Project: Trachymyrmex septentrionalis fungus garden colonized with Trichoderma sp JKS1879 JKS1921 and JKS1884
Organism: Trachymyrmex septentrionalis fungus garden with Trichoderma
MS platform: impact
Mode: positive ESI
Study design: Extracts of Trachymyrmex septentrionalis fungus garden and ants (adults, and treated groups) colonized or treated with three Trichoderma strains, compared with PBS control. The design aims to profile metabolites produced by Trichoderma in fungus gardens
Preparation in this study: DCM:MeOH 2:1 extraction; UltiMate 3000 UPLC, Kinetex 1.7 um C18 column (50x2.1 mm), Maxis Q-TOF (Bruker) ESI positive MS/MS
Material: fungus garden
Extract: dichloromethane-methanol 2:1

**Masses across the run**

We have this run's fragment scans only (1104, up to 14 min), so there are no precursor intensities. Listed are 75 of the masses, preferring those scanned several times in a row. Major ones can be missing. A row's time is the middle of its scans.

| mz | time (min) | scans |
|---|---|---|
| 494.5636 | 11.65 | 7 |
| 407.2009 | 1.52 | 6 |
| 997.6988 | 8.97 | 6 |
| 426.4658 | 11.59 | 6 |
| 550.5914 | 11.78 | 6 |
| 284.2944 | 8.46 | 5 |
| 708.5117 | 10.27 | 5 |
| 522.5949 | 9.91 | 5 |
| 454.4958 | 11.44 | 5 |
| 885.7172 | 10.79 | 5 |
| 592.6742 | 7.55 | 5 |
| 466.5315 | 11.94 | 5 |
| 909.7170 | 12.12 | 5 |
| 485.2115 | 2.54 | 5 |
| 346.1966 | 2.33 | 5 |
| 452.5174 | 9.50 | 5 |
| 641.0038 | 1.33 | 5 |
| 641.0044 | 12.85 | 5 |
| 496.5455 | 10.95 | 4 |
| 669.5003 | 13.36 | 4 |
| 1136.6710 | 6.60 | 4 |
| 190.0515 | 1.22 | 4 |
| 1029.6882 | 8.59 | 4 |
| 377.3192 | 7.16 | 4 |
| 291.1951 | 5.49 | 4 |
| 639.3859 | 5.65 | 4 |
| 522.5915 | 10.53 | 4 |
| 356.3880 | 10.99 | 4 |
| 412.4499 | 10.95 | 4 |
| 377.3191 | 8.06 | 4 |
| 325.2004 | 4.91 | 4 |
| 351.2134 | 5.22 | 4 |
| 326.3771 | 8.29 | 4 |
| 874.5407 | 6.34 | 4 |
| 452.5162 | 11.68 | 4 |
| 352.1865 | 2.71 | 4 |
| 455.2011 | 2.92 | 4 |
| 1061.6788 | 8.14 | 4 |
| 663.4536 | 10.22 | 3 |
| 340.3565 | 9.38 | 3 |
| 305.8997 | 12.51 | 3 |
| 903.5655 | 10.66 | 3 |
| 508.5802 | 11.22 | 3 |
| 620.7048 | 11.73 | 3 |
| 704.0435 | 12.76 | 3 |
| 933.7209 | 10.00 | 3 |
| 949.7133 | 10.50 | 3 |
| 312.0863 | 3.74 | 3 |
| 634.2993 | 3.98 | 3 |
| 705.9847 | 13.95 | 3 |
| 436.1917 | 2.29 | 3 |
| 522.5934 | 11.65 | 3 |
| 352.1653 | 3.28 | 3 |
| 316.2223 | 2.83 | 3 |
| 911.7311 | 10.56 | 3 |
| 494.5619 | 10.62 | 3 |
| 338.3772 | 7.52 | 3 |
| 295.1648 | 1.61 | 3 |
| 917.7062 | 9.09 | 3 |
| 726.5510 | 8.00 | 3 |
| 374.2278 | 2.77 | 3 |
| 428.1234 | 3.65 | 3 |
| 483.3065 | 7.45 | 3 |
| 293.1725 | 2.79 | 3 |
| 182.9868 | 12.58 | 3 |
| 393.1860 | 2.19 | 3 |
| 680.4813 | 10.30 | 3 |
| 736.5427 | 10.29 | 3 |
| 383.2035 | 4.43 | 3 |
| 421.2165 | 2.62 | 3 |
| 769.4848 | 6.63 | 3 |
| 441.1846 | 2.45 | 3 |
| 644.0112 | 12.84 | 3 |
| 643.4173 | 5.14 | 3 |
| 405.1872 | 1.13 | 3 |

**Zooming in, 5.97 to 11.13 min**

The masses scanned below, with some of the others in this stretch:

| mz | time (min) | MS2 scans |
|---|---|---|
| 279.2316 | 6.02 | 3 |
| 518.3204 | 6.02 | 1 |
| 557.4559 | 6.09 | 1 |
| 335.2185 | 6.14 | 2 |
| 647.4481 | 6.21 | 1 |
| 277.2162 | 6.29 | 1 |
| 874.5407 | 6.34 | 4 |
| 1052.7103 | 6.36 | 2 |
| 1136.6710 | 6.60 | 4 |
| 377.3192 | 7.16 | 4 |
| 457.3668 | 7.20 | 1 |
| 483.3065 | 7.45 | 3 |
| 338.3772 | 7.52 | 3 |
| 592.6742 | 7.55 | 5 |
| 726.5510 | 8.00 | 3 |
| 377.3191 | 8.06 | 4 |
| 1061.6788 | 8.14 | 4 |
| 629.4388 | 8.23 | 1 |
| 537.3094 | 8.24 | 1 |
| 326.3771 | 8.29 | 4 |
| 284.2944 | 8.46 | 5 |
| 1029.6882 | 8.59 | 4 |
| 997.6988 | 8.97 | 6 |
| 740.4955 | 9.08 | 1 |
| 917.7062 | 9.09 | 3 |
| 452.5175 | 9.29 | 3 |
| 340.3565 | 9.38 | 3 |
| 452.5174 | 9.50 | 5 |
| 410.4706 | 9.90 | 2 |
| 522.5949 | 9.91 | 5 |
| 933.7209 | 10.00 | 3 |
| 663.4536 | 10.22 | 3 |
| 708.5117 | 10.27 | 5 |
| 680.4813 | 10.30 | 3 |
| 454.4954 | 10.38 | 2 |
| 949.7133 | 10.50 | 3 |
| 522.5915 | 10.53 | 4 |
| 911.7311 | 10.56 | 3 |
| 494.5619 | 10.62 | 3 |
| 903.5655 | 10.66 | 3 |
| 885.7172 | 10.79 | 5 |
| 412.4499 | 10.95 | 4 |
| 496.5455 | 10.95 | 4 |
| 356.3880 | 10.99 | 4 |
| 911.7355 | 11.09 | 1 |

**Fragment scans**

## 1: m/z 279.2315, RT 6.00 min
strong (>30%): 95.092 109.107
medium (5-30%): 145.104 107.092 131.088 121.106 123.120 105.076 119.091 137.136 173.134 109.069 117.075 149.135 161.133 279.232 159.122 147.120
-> Best ion formula, uncertain: C18H31O2+. This scan alone may not settle the call. Much of the strong signal is not assigned to this ion.

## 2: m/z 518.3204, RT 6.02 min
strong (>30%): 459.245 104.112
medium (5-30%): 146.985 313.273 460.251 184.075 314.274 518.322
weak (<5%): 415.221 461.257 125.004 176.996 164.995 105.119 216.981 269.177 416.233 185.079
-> The ion is C24H50NNaO7P+.

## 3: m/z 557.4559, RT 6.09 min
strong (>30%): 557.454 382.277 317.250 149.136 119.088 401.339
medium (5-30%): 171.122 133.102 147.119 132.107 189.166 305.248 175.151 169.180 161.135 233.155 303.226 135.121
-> Small ions: 161.135 C12H17+, 133.102 C10H13+. Formula: undetermined. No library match.

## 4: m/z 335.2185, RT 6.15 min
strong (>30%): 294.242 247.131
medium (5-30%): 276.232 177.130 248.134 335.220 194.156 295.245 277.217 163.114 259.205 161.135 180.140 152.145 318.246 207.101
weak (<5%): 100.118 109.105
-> The ion is C18H32NaO4+. Much of the strong signal is not assigned to this ion.

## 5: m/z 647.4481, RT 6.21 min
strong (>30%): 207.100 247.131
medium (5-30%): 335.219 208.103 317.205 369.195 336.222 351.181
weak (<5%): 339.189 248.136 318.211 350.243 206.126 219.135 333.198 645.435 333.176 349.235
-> Best ion formula, uncertain: C36H64NaO8+.
Annotated peaks:
207.100: C10H16NaO3+
247.131: C13H20NaO3+
335.219: C18H32NaO4+
369.195: C19H29O7+

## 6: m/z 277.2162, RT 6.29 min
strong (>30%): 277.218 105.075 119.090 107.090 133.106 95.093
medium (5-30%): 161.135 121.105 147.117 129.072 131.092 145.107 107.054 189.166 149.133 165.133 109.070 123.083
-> The ion is C18H29O2+. This scan alone may not settle the call. Much of the strong signal is not assigned to this ion.

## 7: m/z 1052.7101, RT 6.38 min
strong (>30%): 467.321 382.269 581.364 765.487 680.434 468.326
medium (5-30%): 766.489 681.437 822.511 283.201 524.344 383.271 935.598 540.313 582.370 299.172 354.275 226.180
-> Tentatively CCCCCCCC(=O)NC(C)(CC)C(=O)NCC(=O)NC(C(=O)NC(C)(C)C(=O)NCC(=O)NCC(=O)NC(C(=O)NC(C)(C)C(=O)NCC(=O)NC(C(=O)NC(CO)CC(C)C)C(C)CC)C(C)C)C(C)C or a related isomer (C51H93N11O12, [M+H]+). Likely class: Polypeptides.
Annotated peaks:
935.598: C45H79N10O11+
Candidates for C51H93N11O12 [M+H]+, with the chance of each:
0.31 CCCCCCCC(=O)NC(C)(CC)C(=O)NCC(=O)NC(C(=O)NC(C)(C)C(=O)NCC(=O)NCC(=O)NC(C(=O)NC(C)(C)C(=O)NCC(=O)NC(C(=O)NC(CO)CC(C)C)C(C)CC)C(C)C)C(C)C
0.04 Hypocrin NPDG G, CCCCCCCC(=O)NC(C)(C)C(=O)NCC(=O)NC(CC(C)C)C(=O)NC(C)(C)C(=O)NCC(=O)NCC(=O)NC(C(=O)NC(C)(C)C(=O)NCC(=O)NC(C(=O)NC(CO)CC(C)C)C(C)CC)C(C)C
0.65 something else

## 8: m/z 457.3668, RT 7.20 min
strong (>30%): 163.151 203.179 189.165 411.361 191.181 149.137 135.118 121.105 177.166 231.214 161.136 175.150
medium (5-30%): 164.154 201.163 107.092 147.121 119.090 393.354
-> Best ion formula, uncertain: C30H49O3+. Another ion of the same compound would help confirm this.

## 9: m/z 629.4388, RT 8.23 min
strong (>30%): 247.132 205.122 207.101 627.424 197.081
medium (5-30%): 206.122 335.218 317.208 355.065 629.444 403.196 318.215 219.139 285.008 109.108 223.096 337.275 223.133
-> Best ion formula, uncertain: C38H61O7+.

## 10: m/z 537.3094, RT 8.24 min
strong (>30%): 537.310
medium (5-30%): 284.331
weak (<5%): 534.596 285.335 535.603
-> Best ion formula, uncertain: C31H47NaO4P+. Another ion of the same compound would help confirm this.

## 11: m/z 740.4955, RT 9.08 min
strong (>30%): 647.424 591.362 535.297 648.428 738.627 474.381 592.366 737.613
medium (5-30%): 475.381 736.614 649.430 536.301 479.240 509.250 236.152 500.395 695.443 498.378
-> Mass differences fit C2H7N to 695.443. Tentative formulas, best first: C40H70NO11+ 0.16. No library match.

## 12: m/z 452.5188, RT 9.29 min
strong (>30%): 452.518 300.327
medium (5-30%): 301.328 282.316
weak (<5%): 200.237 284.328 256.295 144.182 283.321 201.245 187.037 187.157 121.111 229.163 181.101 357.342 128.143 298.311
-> Best ion formula, uncertain: C31H66N+.

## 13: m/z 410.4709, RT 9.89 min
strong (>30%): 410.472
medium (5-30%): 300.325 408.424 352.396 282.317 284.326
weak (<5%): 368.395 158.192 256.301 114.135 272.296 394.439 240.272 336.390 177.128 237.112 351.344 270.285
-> Best ion formula, uncertain: C28H60N+.

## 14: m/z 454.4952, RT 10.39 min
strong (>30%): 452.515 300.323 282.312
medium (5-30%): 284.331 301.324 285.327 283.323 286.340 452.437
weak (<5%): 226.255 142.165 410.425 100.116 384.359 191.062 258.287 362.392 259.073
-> Best ion formula, uncertain: C30H64NO+. This scan alone may not settle the call. Much of the strong signal is not assigned to this ion.

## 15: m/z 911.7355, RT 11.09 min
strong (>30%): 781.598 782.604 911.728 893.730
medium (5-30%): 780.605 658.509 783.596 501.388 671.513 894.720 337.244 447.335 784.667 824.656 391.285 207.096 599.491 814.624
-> Mass differences fit NH3 to 894.720, H2O to 893.730. Formula: undetermined. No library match.

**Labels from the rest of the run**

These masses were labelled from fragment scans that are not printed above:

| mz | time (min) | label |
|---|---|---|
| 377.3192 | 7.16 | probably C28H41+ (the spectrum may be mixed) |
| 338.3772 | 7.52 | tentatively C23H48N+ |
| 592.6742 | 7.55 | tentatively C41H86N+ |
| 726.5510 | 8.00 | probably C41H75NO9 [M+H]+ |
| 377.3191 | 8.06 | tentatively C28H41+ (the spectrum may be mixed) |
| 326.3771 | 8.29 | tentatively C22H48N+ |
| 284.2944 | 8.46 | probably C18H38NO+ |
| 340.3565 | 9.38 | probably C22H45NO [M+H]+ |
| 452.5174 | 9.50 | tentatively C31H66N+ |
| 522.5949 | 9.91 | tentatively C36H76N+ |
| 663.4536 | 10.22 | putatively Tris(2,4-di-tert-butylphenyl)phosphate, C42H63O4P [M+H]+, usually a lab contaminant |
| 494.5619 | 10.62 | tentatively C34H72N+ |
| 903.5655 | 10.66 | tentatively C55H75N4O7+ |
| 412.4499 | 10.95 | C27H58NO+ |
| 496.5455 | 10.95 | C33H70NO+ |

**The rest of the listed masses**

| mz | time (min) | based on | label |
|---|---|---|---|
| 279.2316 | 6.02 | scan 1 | tentatively C18H31O2+ (the spectrum may be mixed) |
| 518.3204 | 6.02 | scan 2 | probably C24H50NNaO7P+ |
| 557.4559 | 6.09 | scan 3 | no label |
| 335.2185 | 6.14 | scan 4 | probably C18H32NaO4+ (the spectrum may be mixed) |
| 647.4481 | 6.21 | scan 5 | tentatively C36H64NaO8+ |
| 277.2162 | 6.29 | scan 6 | probably C18H29O2+ (the spectrum may be mixed) |
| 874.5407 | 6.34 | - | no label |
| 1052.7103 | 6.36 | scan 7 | tentatively CCCCCCCC(=O)NC(C)(CC)C(=O)NCC(=O)NC(C(=O)NC(C)(C)C(=O)NCC(=O)NCC(=O)NC(C(=O)NC(C)(C)C(=O)NCC(=O)NC(C(=O)NC(CO)CC(C)C)C(C)CC)C(C)C)C(C)C or an isomer, C51H93N11O12 [M+H]+ |
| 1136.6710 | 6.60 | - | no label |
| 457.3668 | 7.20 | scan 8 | tentatively C30H49O3+ |
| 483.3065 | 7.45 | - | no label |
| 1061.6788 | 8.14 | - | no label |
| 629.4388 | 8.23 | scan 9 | tentatively C38H61O7+ |
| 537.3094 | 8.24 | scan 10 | tentatively C31H47NaO4P+ |
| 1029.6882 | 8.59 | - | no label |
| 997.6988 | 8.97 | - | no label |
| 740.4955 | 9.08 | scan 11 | no label |
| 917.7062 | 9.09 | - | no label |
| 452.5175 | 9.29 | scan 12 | tentatively C31H66N+ |
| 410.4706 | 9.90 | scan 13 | tentatively C28H60N+ |
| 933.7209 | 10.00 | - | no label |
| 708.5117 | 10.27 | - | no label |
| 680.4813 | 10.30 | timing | probably [M+NH4]+ of the molecule that gives 663.4536 (putatively Tris(2,4-di-tert-butylphenyl)phosphate), usually a lab contaminant |
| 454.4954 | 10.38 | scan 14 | tentatively C30H64NO+ (the spectrum may be mixed) |
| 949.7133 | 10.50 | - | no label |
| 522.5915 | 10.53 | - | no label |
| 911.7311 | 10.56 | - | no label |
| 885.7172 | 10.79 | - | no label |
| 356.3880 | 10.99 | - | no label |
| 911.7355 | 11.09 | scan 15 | no label |

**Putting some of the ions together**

- At 10.22 min, 2 masses probably come from one molecule, putatively Tris(2,4-di-tert-butylphenyl)phosphate (C42H63O4P), usually a lab contaminant: 663.4536 [M+H]+ and 680.4813 [M+NH4]+.